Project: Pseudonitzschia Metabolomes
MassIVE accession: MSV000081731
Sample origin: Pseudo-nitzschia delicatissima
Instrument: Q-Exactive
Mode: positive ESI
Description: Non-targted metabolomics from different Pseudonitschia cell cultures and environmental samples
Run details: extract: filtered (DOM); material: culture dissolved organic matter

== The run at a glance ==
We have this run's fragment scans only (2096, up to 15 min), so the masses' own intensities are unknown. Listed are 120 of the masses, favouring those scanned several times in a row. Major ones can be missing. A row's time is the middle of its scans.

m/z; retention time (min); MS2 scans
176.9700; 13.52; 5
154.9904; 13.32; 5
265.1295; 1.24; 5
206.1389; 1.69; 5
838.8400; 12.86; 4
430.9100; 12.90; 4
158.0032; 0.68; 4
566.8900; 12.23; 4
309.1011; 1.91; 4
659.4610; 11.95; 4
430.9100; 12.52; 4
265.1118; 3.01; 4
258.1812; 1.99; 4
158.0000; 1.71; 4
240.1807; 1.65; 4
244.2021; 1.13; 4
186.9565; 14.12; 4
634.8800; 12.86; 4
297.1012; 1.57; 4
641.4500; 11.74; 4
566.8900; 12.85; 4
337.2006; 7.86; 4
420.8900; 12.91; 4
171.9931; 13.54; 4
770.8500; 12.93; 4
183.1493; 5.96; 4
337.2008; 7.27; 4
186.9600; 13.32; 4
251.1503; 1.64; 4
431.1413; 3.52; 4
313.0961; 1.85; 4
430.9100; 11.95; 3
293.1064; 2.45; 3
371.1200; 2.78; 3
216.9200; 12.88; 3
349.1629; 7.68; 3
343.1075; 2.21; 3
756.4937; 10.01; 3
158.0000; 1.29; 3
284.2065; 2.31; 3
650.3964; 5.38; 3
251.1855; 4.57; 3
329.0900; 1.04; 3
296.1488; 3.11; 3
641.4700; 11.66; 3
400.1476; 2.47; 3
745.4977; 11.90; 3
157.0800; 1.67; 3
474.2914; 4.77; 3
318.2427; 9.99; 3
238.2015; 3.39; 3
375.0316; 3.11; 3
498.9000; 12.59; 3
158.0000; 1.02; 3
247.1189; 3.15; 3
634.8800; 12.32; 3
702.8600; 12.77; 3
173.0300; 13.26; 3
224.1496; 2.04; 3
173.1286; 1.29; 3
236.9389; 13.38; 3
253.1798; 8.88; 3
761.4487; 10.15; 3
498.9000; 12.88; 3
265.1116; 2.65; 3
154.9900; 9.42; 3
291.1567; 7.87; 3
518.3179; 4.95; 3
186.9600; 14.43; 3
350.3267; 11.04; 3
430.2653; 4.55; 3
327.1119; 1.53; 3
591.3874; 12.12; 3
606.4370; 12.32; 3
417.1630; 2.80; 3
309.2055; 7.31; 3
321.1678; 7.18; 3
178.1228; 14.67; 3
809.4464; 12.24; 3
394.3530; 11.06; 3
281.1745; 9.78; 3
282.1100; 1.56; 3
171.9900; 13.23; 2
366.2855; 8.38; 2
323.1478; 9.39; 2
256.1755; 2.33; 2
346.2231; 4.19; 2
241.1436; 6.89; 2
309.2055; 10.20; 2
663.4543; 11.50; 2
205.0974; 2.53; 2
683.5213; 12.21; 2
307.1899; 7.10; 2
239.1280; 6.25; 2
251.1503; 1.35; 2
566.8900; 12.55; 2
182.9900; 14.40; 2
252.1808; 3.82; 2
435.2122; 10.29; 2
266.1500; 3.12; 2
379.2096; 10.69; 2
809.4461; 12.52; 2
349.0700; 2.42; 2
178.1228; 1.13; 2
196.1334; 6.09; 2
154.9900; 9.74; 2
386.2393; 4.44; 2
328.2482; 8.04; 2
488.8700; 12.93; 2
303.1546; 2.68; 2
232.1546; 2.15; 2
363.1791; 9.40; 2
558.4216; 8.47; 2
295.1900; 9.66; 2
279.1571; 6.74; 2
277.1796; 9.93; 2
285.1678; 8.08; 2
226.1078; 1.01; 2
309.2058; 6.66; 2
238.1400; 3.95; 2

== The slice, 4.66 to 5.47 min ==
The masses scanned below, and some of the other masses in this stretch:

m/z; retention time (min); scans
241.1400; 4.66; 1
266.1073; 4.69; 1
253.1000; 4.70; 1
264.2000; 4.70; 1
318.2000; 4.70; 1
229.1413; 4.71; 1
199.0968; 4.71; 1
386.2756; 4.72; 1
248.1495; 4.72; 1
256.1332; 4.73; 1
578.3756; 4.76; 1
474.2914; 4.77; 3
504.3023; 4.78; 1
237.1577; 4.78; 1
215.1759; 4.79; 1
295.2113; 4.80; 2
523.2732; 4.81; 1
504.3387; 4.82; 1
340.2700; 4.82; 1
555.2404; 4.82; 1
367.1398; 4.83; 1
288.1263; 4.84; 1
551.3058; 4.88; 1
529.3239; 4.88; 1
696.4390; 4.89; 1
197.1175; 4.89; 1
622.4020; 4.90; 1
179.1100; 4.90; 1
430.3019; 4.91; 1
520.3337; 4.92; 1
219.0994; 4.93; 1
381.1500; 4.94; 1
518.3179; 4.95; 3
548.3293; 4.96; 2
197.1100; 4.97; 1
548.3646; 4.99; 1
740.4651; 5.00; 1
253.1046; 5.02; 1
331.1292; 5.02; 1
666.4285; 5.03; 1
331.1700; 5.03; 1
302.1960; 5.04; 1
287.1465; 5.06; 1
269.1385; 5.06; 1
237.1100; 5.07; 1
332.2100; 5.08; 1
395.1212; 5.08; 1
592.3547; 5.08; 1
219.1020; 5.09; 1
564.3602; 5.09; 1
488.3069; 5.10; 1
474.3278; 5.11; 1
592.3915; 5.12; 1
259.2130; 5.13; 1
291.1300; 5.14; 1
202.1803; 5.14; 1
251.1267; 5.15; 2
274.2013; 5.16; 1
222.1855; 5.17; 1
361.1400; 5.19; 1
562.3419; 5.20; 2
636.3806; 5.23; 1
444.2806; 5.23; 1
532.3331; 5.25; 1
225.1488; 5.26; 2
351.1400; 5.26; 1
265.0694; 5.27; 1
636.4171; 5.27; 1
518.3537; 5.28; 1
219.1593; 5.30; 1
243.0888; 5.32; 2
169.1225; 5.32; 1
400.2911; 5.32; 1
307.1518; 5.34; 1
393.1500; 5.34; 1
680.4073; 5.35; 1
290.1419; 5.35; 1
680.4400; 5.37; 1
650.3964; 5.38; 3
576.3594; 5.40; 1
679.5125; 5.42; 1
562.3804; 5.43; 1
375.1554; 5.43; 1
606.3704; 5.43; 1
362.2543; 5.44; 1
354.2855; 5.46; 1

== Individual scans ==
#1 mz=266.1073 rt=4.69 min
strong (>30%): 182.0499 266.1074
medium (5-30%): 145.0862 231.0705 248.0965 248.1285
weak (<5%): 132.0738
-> [M+H]+ of C11H15N5OS, probably CSc1nc(NCC=C(C)CO)c2[nH]cnc2n1. Confidence 0.79. Class: Imidazopyrimidines.
Peak formulas, by exact mass: 182.0499 C6H8N5S+ from *Nc1nc(SC)nc2nc[nH]c12; 231.0705 C11H11N4S+ (loss of H2O + NH3); 248.0965 C11H14N5S+ (loss of H2O); 266.1074 precursor
Possible structures for C11H15N5OS [M+H]+ (probability): CSc1nc(NCC=C(C)CO)c2[nH]cnc2n1, p=0.79; something else, p=0.21

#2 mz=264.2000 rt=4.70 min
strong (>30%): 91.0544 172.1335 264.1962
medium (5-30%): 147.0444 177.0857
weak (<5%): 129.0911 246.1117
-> Tentative formulas, best first: C13H30NO2S+ 0.16. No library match.

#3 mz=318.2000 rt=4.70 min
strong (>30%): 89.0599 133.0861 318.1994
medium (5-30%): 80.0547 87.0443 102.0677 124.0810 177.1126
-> Small ions: 133.0861 C6H13O3+, 89.0599 C4H9O2+, 87.0443 C4H7O2+. Formula: undetermined. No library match.

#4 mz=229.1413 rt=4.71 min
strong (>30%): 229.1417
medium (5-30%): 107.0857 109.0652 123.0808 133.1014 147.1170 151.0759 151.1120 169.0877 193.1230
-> C10H22NaO4+; most likely C10H22O4 as [M+Na]+. No structure assigned. Confidence 0.92. Class: Organooxygen compounds. This ion alone may not settle the call.
Peak formulas, by exact mass: 107.0857 C8H11+; 109.0652 C7H9O+; 123.0808 C8H11O+; 133.1014 C10H13+; 151.1120 C10H15O+; 229.1417 precursor

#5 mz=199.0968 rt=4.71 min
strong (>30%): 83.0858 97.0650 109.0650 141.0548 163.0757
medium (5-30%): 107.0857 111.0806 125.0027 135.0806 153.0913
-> Composition C10H15O4+; not identified further. Confidence 1.00.
Peak formulas, by exact mass: 83.0858 C6H11+ (loss of C4H4O4); 97.0650 C6H9O+ (loss of C4H6O3); 107.0857 C8H11+ (loss of C2H4O4); 109.0650 C7H9O+ (loss of C3H6O3); 111.0806 C7H11O+ (loss of C3H4O3); 135.0806 C9H11O+ (loss of CH2O2 + H2O); 141.0548 C7H9O3+ (loss of C3H6O); 153.0913 C9H13O2+ (loss of CH2O2); 163.0757 C10H11O2+ (loss of 2 H2O)

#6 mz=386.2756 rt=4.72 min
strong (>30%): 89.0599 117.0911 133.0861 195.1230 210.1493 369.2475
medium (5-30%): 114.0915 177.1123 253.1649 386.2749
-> Composition C17H40NO8+; not identified further. Confidence 0.94. Class: Organooxygen compounds. A better scan would help confirm this.
Peak formulas, by exact mass: 89.0599 C4H9O2+; 117.0911 C6H13O2+; 133.0861 C6H13O3+; 177.1123 C8H17O4+; 195.1230 C8H19O5+ (loss of C9H21NO3); 210.1493 C12H20NO2+; 253.1649 C11H25O6+ (loss of C6H15NO2); 369.2475 C17H37O8+ (loss of NH3); 386.2749 precursor

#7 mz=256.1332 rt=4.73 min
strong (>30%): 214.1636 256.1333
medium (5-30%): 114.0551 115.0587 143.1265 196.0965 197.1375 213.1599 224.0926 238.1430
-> Ion formula probably C16H18NO2+.

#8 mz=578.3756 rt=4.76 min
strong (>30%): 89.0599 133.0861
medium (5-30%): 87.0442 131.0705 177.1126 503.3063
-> C25H56NO13+; most likely C25H52O13 as [M+NH4]+. No structure assigned. Confidence 0.99. Class: Organooxygen compounds.
Peak formulas, by exact mass: 87.0442 C4H7O2+; 89.0599 C4H9O2+; 131.0705 C6H11O3+; 133.0861 C6H13O3+; 177.1126 C8H17O4+; 503.3063 C22H47O12+ (loss of C3H9NO)

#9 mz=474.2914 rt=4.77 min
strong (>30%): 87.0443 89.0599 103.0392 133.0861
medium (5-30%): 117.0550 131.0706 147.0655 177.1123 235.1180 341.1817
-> C20H44NO11+; most likely C20H40O11 as [M+NH4]+. No structure assigned. Confidence 0.95.
Peak formulas, by exact mass: 87.0443 C4H7O2+; 89.0599 C4H9O2+; 103.0392 C4H7O3+; 117.0550 C5H9O3+; 131.0706 C6H11O3+; 133.0861 C6H13O3+; 147.0655 C6H11O4+; 177.1123 C8H17O4+; 235.1180 C10H19O6+; 341.1817 C14H29O9+ (loss of C6H15NO2)
Possible structures for C20H40O11 [M+NH4]+ (probability): CCOC(=O)COCCOCCOCCOCCOCCOCCOCCOCCO (in silico), p=0.19; something else, p=0.81

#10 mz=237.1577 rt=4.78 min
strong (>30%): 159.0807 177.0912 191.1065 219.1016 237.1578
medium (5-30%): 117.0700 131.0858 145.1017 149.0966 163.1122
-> Composition C11H22N2NaO2+; not identified further. This ion alone may not settle the call.

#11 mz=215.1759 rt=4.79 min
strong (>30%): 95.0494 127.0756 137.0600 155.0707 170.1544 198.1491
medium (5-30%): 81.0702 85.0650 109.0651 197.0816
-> C11H23N2O2+; most likely C11H22N2O2 as [M+H]+. No structure assigned. Confidence 0.96.
Peak formulas, by exact mass: 81.0702 C6H9+ (loss of C5H14N2O2); 85.0650 C5H9O+ (loss of C6H14N2O); 95.0494 C6H7O+; 109.0651 C7H9O+; 127.0756 C7H11O2+ (loss of C4H12N2); 170.1544 C10H20NO+ (loss of CH3NO); 198.1491 C11H20NO2+ (loss of NH3)
Possible structures for C11H22N2O2 [M+H]+ (probability): N'-pentylhexanediamide, CCCCCNC(=O)CCCCC(N)=O, p=0.22; N'-(3-methylbutyl)hexanediamide, CC(C)CCNC(=O)CCCCC(N)=O, p=0.03; something else, p=0.75

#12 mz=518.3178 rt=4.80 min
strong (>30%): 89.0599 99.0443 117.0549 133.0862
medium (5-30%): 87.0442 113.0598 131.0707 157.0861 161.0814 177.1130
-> C22H48NO12+; most likely C22H44O12 as [M+NH4]+. No structure assigned. A better scan would help confirm this. Confidence 0.79.
Peak formulas, by exact mass: 87.0442 C4H7O2+; 89.0599 C4H9O2+; 99.0443 C5H7O2+; 113.0598 C6H9O2+; 117.0549 C5H9O3+; 131.0707 C6H11O3+; 133.0862 C6H13O3+; 157.0861 C8H13O3+; 161.0814 C7H13O4+; 177.1130 C8H17O4+

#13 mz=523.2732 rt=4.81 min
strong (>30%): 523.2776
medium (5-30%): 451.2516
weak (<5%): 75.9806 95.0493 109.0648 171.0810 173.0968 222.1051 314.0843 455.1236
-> Small ions: 109.0648 C7H9O+, 95.0493 C6H7O+. Tentative formulas, best first: C22H44NaO12+ 0.22. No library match.

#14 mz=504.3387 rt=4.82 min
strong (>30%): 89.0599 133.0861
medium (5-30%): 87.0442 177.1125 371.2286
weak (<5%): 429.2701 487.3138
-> Tentatively OCCOCCOCCOCCOCCCCOCCOCCOCCOCCOCCO or a related isomer (C22H46O11, [M+NH4]+). Confidence 0.52. Class: Organooxygen compounds.
Peak formulas, by exact mass: 87.0442 C4H7O2+; 89.0599 C4H9O2+; 133.0861 C6H13O3+; 177.1125 C8H17O4+; 371.2286 C16H35O9+ (loss of C6H15NO2); 429.2701 C19H41O10+ (loss of C3H9NO); 487.3138 C22H47O11+ (loss of NH3)

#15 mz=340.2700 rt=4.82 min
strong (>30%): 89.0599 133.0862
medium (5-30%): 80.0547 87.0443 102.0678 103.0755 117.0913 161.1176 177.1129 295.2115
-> Ion formula probably C16H38NO6+. Confidence 0.59.
Peak formulas, by exact mass: 87.0443 C4H7O2+; 89.0599 C4H9O2+; 103.0755 C5H11O2+; 117.0913 C6H13O2+; 133.0862 C6H13O3+; 161.1176 C8H17O3+; 177.1129 C8H17O4+; 295.2115 C14H31O6+ (loss of C2H7N)
Possible structures for C16H34O6 [M+NH4]+ (probability): CC(C)OCCOCCOCCOCCOCCOC(C)C, p=0.10; something else, p=0.90

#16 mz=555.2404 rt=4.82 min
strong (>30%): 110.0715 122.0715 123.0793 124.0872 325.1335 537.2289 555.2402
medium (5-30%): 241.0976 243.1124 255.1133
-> Mass differences fit H2O to 537.2289. Small ions: 124.0872 C6H10N3+, 122.0715 C6H8N3+, 110.0715 C5H8N3+. Formula: undetermined. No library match.

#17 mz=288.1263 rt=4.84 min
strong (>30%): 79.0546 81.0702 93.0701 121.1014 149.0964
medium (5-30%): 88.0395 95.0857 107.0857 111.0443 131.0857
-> C13H22NO4S+; most likely C13H21NO4S as [M+H]+. No structure assigned. Confidence 0.95.
Peak formulas, by exact mass: 79.0546 C6H7+; 81.0702 C6H9+; 88.0395 C3H6NO2+; 93.0701 C7H9+ (loss of C6H13NO4S); 95.0857 C7H11+ (loss of C6H11NO4S); 107.0857 C8H11+ (loss of C5H11NO4S); 111.0443 C6H7O2+ (loss of C7H15NO2S); 121.1014 C9H13+ (loss of C4H9NO4S); 131.0857 C10H11+; 149.0964 C10H13O+ (loss of C3H9NO3S)

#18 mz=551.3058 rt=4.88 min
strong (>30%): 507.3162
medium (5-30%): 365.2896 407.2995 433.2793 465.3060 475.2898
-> C25H44N4NaO8+; most likely C25H44N4O8 as [M+Na]+. No structure assigned. This ion alone may not settle the call. Confidence 0.92.
Peak formulas, by exact mass: 465.3060 C22H42N4NaO5+ (loss of C3H2O3); 475.2898 C23H40N4NaO5+ (loss of C2H4O3); 507.3162 C24H44N4NaO6+ (loss of CO2)

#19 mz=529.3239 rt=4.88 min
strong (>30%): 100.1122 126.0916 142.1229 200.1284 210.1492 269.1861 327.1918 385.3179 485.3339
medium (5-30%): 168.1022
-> Appears at about the same time as scan 18, and the two masses fit one molecule, C25H44N4O8, as [M+Na]+ there and [M+H]+ here. That would make the ion C25H45N4O8+.
Peak formulas, by exact mass: 100.1122 C6H14N+; 126.0916 C7H12NO+; 142.1229 C8H16NO+; 168.1022 C9H14NO2+; 200.1284 C10H18NO3+; 210.1492 C12H20NO2+; 269.1861 C14H25N2O3+; 327.1918 C16H27N2O5+; 385.3179 C20H41N4O3+ (loss of C5H4O5); 485.3339 C24H45N4O6+ (loss of CO2)

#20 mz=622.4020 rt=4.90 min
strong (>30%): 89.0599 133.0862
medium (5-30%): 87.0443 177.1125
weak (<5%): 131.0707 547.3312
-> C27H60NO14+; most likely C27H56O14 as [M+NH4]+. No structure assigned. Confidence 0.95. Class: Organooxygen compounds.
Peak formulas, by exact mass: 87.0443 C4H7O2+; 89.0599 C4H9O2+; 131.0707 C6H11O3+; 133.0862 C6H13O3+; 177.1125 C8H17O4+; 547.3312 C24H51O13+ (loss of C3H9NO)

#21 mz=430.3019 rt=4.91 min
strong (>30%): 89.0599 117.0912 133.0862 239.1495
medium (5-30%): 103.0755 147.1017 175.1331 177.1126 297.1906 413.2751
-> C19H44NO9+; most likely C19H40O9 as [M+NH4]+. No structure assigned. Confidence 0.94. Class: Organooxygen compounds.
Peak formulas, by exact mass: 89.0599 C4H9O2+; 103.0755 C5H11O2+; 117.0912 C6H13O2+; 133.0862 C6H13O3+; 147.1017 C7H15O3+; 175.1331 C9H19O3+; 177.1126 C8H17O4+; 239.1495 C10H23O6+ (loss of C9H21NO3); 297.1906 C13H29O7+ (loss of C6H15NO2); 413.2751 C19H41O9+ (loss of NH3)

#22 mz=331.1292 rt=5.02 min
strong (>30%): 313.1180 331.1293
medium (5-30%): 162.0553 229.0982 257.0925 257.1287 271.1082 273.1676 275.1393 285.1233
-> Composition C17H19N2O5+; not identified further. Confidence 0.99.
Peak formulas, by exact mass: 162.0553 C9H8NO2+ (loss of C8H11NO3); 229.0982 C13H13N2O2+ (loss of C4H6O3); 257.0925 C14H13N2O3+ (loss of C3H6O2); 257.1287 C15H17N2O2+ (loss of C2H2O3); 271.1082 C15H15N2O3+ (loss of C2H4O2); 275.1393 C15H19N2O3+ (loss of C2O2); 285.1233 C16H17N2O3+ (loss of CH2O2); 313.1180 C17H17N2O4+ (loss of H2O); 331.1293 precursor

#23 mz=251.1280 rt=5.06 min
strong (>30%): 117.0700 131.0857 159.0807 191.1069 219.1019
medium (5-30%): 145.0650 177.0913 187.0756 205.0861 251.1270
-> Composition C14H19O4+; not identified further. Confidence 1.00.
Peak formulas, by exact mass: 117.0700 C9H9+ (loss of C5H10O4); 131.0857 C10H11+ (loss of C4H8O4); 145.0650 C10H9O+ (loss of C4H10O3); 159.0807 C11H11O+ (loss of C3H8O3); 177.0913 C11H13O2+ (loss of C3H6O2); 187.0756 C12H11O2+; 191.1069 C12H15O2+ (loss of C2H4O2); 205.0861 C12H13O3+ (loss of C2H6O); 219.1019 C13H15O3+ (loss of CH4O); 251.1270 precursor

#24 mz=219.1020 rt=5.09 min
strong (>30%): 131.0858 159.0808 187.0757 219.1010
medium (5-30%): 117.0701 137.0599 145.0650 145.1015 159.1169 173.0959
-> Composition C13H15O3+; not identified further. Confidence 1.00.
Peak formulas, by exact mass: 117.0701 C9H9+ (loss of C4H6O3); 131.0858 C10H11+ (loss of C3H4O3); 137.0599 C8H9O2+ (loss of C5H6O); 145.0650 C10H9O+ (loss of C3H6O2); 145.1015 C11H13+ (loss of C2H2O3); 159.0808 C11H11O+ (loss of C2H4O2); 173.0959 C12H13O+ (loss of CH2O2); 187.0757 C12H11O2+ (loss of CH4O); 219.1010 precursor

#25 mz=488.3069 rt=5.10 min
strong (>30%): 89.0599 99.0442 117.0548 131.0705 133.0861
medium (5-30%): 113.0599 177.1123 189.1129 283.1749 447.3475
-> C21H46NO11+; most likely C21H42O11 as [M+NH4]+. No structure assigned. Confidence 0.92.
Peak formulas, by exact mass: 89.0599 C4H9O2+; 99.0442 C5H7O2+; 113.0599 C6H9O2+; 117.0548 C5H9O3+; 131.0705 C6H11O3+; 133.0861 C6H13O3+; 177.1123 C8H17O4+; 189.1129 C9H17O4+; 283.1749 C12H27O7+
Possible structures for C21H42O11 [M+NH4]+ (probability): OCCOCCOCCOCCOCCOCCOCCOCCOCCOCC1CO1, p=0.13; CCOC(=O)CCOCCOCCOCCOCCOCCOCCOCCOCCO, p=0.10; something else, p=0.77

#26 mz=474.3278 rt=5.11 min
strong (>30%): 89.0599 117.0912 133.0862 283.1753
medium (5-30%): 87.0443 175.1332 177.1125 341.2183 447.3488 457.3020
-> C21H48NO10+; most likely C21H44O10 as [M+NH4]+. No structure assigned. Confidence 0.99. Class: Organooxygen compounds.
Peak formulas, by exact mass: 87.0443 C4H7O2+; 89.0599 C4H9O2+; 117.0912 C6H13O2+; 133.0862 C6H13O3+; 175.1332 C9H19O3+; 177.1125 C8H17O4+; 283.1753 C12H27O7+ (loss of C9H21NO3); 341.2183 C15H33O8+ (loss of C6H15NO2); 457.3020 C21H45O10+ (loss of NH3)
Possible structures for C21H44O10 [M+NH4]+ (probability): CC(CO)OCC(C)OCC(C)OCCOCCOCCOCCOCCOCCO (in silico), p=0.15; CC(O)COC(C)COC(C)COCCOCCOCCOCCOCCOCCO (in silico), p=0.04; something else, p=0.81

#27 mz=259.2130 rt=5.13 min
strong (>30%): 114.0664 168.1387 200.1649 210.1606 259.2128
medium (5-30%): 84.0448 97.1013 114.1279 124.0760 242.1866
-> C12H27N4O2+; most likely C12H26N4O2 as [M+H]+. No structure assigned. Confidence 0.83. Class: Carboxylic acids and derivatives.
Peak formulas, by exact mass: 84.0448 C4H6NO+ (loss of C8H21N3O); 97.1013 C7H13+ (loss of C5H14N4O2); 114.0664 C4H8N3O+ (loss of C8H19NO); 114.1279 C7H16N+ (loss of C5H11N3O2); 124.0760 C7H10NO+; 168.1387 C10H18NO+ (loss of C2H9N3O); 200.1649 C11H22NO2+ (loss of CH5N3); 210.1606 C11H20N3O+; 242.1866 C12H24N3O2+ (loss of NH3); 259.2128 precursor

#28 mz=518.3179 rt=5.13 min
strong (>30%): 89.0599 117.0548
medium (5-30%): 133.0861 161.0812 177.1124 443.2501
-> C22H48NO12+; most likely C22H44O12 as [M+NH4]+. No structure assigned. Confidence 0.95. Class: Carboxylic acids and derivatives.
Peak formulas, by exact mass: 89.0599 C4H9O2+; 117.0548 C5H9O3+; 133.0861 C6H13O3+; 161.0812 C7H13O4+; 177.1124 C8H17O4+; 443.2501 C19H39O11+ (loss of C3H9NO)
Possible structures for C22H44O12 [M+NH4]+ (probability): COC(=O)CCOCCOCCOCCOCCOCCOCCOCCOCCOCCO, p=0.25; COCCOCCOCCOCCOCCOCCOCCOCCOCCOCC(=O)OC, p=0.07; CCOC(=O)COCCOCCOCCOCCOCCOCCOCCOCCOCCO (in silico), p=0.04; something else, p=0.64

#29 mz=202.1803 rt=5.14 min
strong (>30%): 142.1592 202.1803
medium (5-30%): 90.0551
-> C11H24NO2+; most likely C11H23NO2 as [M+H]+. No structure assigned. Confidence 0.97. Class: Carboxylic acids and derivatives.
Peak formulas, by exact mass: 90.0551 C3H8NO2+ (loss of C8H16); 142.1592 C9H20N+ (loss of C2H4O2); 202.1803 precursor

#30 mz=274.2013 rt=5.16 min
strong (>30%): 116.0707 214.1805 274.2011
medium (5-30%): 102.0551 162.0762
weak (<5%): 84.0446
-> Composition C14H28NO4+; not identified further. Confidence 1.00. Class: Carboxylic acids and derivatives.
Peak formulas, by exact mass: 84.0446 C4H6NO+ (loss of C10H22O3); 102.0551 C4H8NO2+ (loss of C10H20O2); 116.0707 C5H10NO2+ (loss of C9H18O2); 162.0762 C6H12NO4+ (loss of C8H16); 214.1805 C12H24NO2+ (loss of C2H4O2); 274.2011 precursor

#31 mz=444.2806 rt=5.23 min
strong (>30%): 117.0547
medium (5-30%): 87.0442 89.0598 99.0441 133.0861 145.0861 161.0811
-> C19H42NO10+; most likely C19H38O10 as [M+NH4]+. No structure assigned. Confidence 0.92. Class: Carboxylic acids and derivatives.
Peak formulas, by exact mass: 87.0442 C4H7O2+; 89.0598 C4H9O2+; 99.0441 C5H7O2+; 117.0547 C5H9O3+; 133.0861 C6H13O3+; 145.0861 C7H13O3+; 161.0811 C7H13O4+

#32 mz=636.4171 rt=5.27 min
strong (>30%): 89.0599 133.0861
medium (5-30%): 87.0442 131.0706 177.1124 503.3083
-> C28H62NO14+; most likely C28H58O14 as [M+NH4]+. No structure assigned. Confidence 0.93. Class: Organooxygen compounds.
Peak formulas, by exact mass: 87.0442 C4H7O2+; 89.0599 C4H9O2+; 131.0706 C6H11O3+; 133.0861 C6H13O3+; 177.1124 C8H17O4+; 503.3083 C22H47O12+ (loss of C6H15NO2)
Possible structures for C28H58O14 [M+NH4]+ (probability): CCOCCOCCOCCOCCOCCOCCOCCOCCOCCOCCOCCOCCOCCO, p=0.19; OCCOCCOCCOCCOCCOCCOCCCCOCCOCCOCCOCCOCCOCCO (in silico), p=0.13; something else, p=0.68

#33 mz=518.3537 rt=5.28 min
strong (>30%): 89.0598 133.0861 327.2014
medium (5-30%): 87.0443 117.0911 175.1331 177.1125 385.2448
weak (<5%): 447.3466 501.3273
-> C23H52NO11+; most likely C23H48O11 as [M+NH4]+. No structure assigned. Confidence 0.96. Class: Organooxygen compounds.
Peak formulas, by exact mass: 87.0443 C4H7O2+; 89.0598 C4H9O2+; 117.0911 C6H13O2+; 133.0861 C6H13O3+; 175.1331 C9H19O3+; 177.1125 C8H17O4+; 327.2014 C14H31O8+ (loss of C9H21NO3); 385.2448 C17H37O9+ (loss of C6H15NO2); 501.3273 C23H49O11+ (loss of NH3)
Possible structures for C23H48O11 [M+NH4]+ (probability): CC(CO)OCC(C)OCC(C)OCCOCCOCCOCCOCCOCCOCCO (in silico), p=0.16; something else, p=0.84

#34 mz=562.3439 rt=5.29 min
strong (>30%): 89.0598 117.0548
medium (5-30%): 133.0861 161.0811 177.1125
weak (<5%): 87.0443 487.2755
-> C24H52NO13+; most likely C24H48O13 as [M+NH4]+. No structure assigned. Confidence 0.98.
Peak formulas, by exact mass: 87.0443 C4H7O2+; 89.0598 C4H9O2+; 117.0548 C5H9O3+; 133.0861 C6H13O3+; 161.0811 C7H13O4+; 177.1125 C8H17O4+; 487.2755 C21H43O12+ (loss of C3H9NO)
Possible structures for C24H48O13 [M+NH4]+ (probability): COCCOCCOCCOCCOCCOCCOCCOCCOCCOCCOCC(=O)OC, p=0.31; COC(=O)CCOCCOCCOCCOCCOCCOCCOCCOCCOCCOCCO, p=0.24; COCCOCCOCCOCCOCCOCCOCCOCCOCCOCCOCCC(=O)O, p=0.03; something else, p=0.42

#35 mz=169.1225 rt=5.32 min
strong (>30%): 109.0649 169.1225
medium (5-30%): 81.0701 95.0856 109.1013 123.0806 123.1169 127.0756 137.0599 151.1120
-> Composition C10H17O2+; not identified further. Confidence 1.00.
Peak formulas, by exact mass: 81.0701 C6H9+ (loss of C4H8O2); 95.0856 C7H11+ (loss of C3H6O2); 109.0649 C7H9O+ (loss of C3H8O); 109.1013 C8H13+ (loss of C2H4O2); 123.0806 C8H11O+ (loss of C2H6O); 123.1169 C9H15+ (loss of CH2O2); 127.0756 C7H11O2+ (loss of C3H6); 151.1120 C10H15O+ (loss of H2O); 169.1225 precursor

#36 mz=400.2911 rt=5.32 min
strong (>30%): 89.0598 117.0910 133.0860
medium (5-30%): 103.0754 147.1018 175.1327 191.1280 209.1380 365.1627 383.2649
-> C18H42NO8+; most likely C18H38O8 as [M+NH4]+. No structure assigned. Confidence 0.96. Class: Organooxygen compounds.
Peak formulas, by exact mass: 89.0598 C4H9O2+; 103.0754 C5H11O2+; 117.0910 C6H13O2+; 133.0860 C6H13O3+; 147.1018 C7H15O3+; 175.1327 C9H19O3+; 191.1280 C9H19O4+; 209.1380 C9H21O5+ (loss of C9H21NO3); 383.2649 C18H39O8+ (loss of NH3)
Possible structures for C18H38O8 [M+NH4]+ (probability): CC(CO)OCC(C)OCC(C)OCC(C)OCCOCCOCCO (in silico), p=0.06; OCCCOCCCOCCCOCCCOCCOCCOCCO (in silico), p=0.04; something else, p=0.90

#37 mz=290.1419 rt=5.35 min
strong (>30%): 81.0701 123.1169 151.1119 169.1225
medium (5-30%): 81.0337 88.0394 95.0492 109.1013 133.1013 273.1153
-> C13H24NO4S+; most likely C13H23NO4S as [M+H]+. No structure assigned. Confidence 0.96. Class: Carboxylic acids and derivatives.
Peak formulas, by exact mass: 81.0337 C5H5O+; 81.0701 C6H9+; 88.0394 C3H6NO2+; 95.0492 C6H7O+ (loss of C7H17NO3S); 109.1013 C8H13+ (loss of C5H11NO4S); 123.1169 C9H15+ (loss of C4H9NO4S); 133.1013 C10H13+; 151.1119 C10H15O+ (loss of C3H9NO3S); 169.1225 C10H17O2+ (loss of C3H7NO2S); 273.1153 C13H21O4S+ (loss of NH3)

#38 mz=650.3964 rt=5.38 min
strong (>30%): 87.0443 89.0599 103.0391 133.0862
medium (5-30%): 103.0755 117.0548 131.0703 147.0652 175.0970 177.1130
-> C28H60NO15+; most likely C28H56O15 as [M+NH4]+. No structure assigned. Confidence 0.97. Class: Carboxylic acids and derivatives.
Peak formulas, by exact mass: 87.0443 C4H7O2+; 89.0599 C4H9O2+; 103.0391 C4H7O3+; 103.0755 C5H11O2+; 117.0548 C5H9O3+; 131.0703 C6H11O3+; 133.0862 C6H13O3+; 147.0652 C6H11O4+; 175.0970 C8H15O4+; 177.1130 C8H17O4+
Possible structures for C28H56O15 [M+NH4]+ (probability): CCOC(=O)COCCOCCOCCOCCOCCOCCOCCOCCOCCOCCOCCOCCO (in silico), p=0.06; COC(=O)CCOCCOCCOCCOCCOCCOCCOCCOCCOCCOCCOCCOCCO, p=0.04; something else, p=0.90

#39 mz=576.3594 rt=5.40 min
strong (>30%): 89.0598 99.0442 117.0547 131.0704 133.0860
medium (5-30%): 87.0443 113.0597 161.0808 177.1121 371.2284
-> C25H54NO13+; most likely C25H50O13 as [M+NH4]+. No structure assigned. Confidence 0.90. Class: Carboxylic acids and derivatives.
Peak formulas, by exact mass: 87.0443 C4H7O2+; 89.0598 C4H9O2+; 99.0442 C5H7O2+; 113.0597 C6H9O2+; 117.0547 C5H9O3+; 131.0704 C6H11O3+; 133.0860 C6H13O3+; 161.0808 C7H13O4+; 177.1121 C8H17O4+; 371.2284 C16H35O9+
Possible structures for C25H50O13 [M+NH4]+ (probability): CCOCCOCCOCCOCCOCCOCCOCCOCCOCCOCCOCC(=O)OC, p=0.29; CCOC(=O)CCOCCOCCOCCOCCOCCOCCOCCOCCOCCOCCO, p=0.06; something else, p=0.65

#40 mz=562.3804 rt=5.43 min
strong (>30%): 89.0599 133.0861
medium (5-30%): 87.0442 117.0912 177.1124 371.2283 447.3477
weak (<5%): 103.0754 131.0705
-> C25H56NO12+; most likely C25H52O12 as [M+NH4]+. No structure assigned. Confidence 0.95. Class: Organooxygen compounds.
Peak formulas, by exact mass: 87.0442 C4H7O2+; 89.0599 C4H9O2+; 103.0754 C5H11O2+; 117.0912 C6H13O2+; 131.0705 C6H11O3+; 133.0861 C6H13O3+; 177.1124 C8H17O4+; 371.2283 C16H35O9+ (loss of C9H21NO3)
Possible structures for C25H52O12 [M+NH4]+ (probability): CC(C)OCCOCCOCCOCCOCCOCCOCCOCCOCCOCCOCCO, p=0.06; CCOCCOCCOCCOCCOCCOCCOCCOCCOCCOCCOCCOC, p=0.05; CC(COCCOCCOCCOCCOCCO)OCC(C)OCC(C)OCCOCCOCCO (in silico), p=0.04; something else, p=0.85

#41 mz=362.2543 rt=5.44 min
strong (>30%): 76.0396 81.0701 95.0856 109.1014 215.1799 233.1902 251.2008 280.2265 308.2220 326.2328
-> C18H36NO6+; most likely C18H35NO6 as [M+H]+. No structure assigned. Confidence 0.99. Class: Carboxylic acids and derivatives.
Peak formulas, by exact mass: 76.0396 C2H6NO2+; 81.0701 C6H9+; 95.0856 C7H11+; 109.1014 C8H13+; 215.1799 C16H23+; 233.1902 C16H25O+; 251.2008 C16H27O2+; 280.2265 C17H30NO2+; 308.2220 C18H30NO3+ (loss of 3 H2O); 326.2328 C18H32NO4+ (loss of 2 H2O)
Possible structures for C18H35NO6 [M+H]+ (probability): O=C(O)CNC(=O)CCCCCCCC(O)C(O)CCCCCCO (in silico), p=0.16; something else, p=0.84

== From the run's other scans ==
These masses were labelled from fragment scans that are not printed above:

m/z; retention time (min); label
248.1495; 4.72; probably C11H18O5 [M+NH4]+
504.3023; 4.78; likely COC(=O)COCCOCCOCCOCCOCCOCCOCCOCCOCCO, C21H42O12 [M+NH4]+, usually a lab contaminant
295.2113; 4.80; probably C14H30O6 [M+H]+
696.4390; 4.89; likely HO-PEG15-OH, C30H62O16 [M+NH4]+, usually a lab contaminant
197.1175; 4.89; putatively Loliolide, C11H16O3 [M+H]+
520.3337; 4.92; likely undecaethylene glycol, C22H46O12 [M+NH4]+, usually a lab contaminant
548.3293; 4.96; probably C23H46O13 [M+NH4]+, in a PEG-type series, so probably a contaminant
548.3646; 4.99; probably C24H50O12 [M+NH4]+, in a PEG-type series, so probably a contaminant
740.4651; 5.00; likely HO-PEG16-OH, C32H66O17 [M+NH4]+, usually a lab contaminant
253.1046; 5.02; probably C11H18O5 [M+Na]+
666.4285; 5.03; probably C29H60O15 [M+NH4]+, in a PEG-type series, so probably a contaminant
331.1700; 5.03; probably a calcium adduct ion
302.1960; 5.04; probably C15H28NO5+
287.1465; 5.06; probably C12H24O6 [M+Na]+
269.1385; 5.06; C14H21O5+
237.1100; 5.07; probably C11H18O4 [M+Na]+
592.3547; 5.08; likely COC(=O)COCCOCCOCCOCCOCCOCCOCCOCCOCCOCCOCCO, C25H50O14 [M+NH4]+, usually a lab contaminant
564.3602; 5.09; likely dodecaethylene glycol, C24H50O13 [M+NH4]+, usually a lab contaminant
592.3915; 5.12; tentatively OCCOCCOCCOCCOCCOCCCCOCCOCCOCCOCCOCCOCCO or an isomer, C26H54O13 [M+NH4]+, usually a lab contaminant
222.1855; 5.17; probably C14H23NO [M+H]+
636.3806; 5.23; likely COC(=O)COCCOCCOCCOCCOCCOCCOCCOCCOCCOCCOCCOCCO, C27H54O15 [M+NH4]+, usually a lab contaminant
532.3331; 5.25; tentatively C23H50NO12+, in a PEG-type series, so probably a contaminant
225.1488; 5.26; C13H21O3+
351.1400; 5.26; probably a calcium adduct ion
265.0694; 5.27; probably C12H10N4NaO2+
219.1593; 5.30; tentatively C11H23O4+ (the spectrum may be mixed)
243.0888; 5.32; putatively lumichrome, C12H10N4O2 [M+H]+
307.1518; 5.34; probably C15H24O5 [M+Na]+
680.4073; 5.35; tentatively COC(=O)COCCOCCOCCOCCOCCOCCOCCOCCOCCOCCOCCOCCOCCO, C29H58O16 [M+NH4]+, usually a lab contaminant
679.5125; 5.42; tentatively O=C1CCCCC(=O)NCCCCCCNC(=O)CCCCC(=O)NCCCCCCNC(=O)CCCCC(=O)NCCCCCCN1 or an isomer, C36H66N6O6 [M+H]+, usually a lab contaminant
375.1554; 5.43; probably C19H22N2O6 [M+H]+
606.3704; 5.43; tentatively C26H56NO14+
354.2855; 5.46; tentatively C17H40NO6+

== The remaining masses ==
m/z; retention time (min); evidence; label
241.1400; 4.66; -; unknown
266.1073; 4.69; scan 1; likely CSc1nc(NCC=C(C)CO)c2[nH]cnc2n1, C11H15N5OS [M+H]+
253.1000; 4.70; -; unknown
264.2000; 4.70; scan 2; unknown
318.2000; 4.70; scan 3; unknown
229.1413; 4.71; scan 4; probably C10H22O4 [M+Na]+
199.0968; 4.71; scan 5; C10H15O4+
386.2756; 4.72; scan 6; probably C17H40NO8+, in a PEG-type series, so probably a contaminant
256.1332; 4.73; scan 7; tentatively C16H18NO2+
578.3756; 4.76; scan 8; probably C25H52O13 [M+NH4]+, in a PEG-type series, so probably a contaminant
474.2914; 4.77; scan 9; probably C20H40O11 [M+NH4]+, in a PEG-type series, so probably a contaminant
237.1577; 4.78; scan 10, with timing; probably [M+Na]+ of the molecule that gives 215.1759 (C11H22N2O2)
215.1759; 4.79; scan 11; probably C11H22N2O2 [M+H]+
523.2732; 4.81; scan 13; unknown
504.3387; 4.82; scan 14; tentatively OCCOCCOCCOCCOCCCCOCCOCCOCCOCCOCCO or an isomer, C22H46O11 [M+NH4]+, usually a lab contaminant
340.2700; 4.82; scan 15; tentatively C16H38NO6+
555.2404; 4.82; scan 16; unknown
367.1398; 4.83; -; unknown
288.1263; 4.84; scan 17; probably C13H21NO4S [M+H]+
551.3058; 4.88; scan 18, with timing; probably [M+Na]+ of the molecule that gives 529.3239 (C25H44N4O8)
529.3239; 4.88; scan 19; probably C25H44N4O8 [M+H]+
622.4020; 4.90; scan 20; probably C27H56O14 [M+NH4]+, in a PEG-type series, so probably a contaminant
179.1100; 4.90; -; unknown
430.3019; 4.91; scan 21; probably C19H40O9 [M+NH4]+, in a PEG-type series, so probably a contaminant
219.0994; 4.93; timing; probably [M+Na]+ of the molecule that gives 197.1175 (putatively Loliolide)
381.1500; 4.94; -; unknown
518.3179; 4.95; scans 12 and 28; probably C22H44O12 [M+NH4]+, in a PEG-type series, so probably a contaminant
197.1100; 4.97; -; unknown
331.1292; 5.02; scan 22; C17H19N2O5+
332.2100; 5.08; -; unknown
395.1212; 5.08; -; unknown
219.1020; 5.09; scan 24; C13H15O3+
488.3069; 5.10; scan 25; probably C21H42O11 [M+NH4]+, in a PEG-type series, so probably a contaminant
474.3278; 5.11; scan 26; probably C21H44O10 [M+NH4]+, in a PEG-type series, so probably a contaminant
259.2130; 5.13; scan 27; probably C12H26N4O2 [M+H]+
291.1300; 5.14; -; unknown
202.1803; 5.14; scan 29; probably C11H23NO2 [M+H]+
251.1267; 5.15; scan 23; C14H19O4+
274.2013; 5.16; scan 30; C14H28NO4+
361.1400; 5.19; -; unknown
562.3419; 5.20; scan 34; probably C24H48O13 [M+NH4]+
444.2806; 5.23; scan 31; probably C19H38O10 [M+NH4]+, in a PEG-type series, so probably a contaminant
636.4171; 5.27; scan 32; probably C28H58O14 [M+NH4]+, in a PEG-type series, so probably a contaminant
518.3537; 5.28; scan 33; probably C23H48O11 [M+NH4]+, in a PEG-type series, so probably a contaminant
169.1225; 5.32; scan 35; C10H17O2+
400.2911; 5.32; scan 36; probably C18H38O8 [M+NH4]+, in a PEG-type series, so probably a contaminant
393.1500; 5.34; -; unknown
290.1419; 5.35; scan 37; probably C13H23NO4S [M+H]+
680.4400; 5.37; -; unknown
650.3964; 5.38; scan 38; probably C28H56O15 [M+NH4]+
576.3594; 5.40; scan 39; probably C25H50O13 [M+NH4]+, in a PEG-type series, so probably a contaminant
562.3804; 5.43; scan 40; probably C25H52O12 [M+NH4]+, in a PEG-type series, so probably a contaminant
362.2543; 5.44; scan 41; probably C18H35NO6 [M+H]+

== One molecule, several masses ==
- At 4.79 min, 2 masses probably come from one molecule, C11H22N2O2: 215.1759 [M+H]+ and 237.1577 [M+Na]+.
- At 4.88 min, 2 masses probably come from one molecule, C25H44N4O8: 529.3239 [M+H]+ and 551.3058 [M+Na]+.
- At 4.89 min, 2 masses probably come from one molecule, putatively Loliolide (C11H16O3): 197.1175 [M+H]+ and 219.0994 [M+Na]+.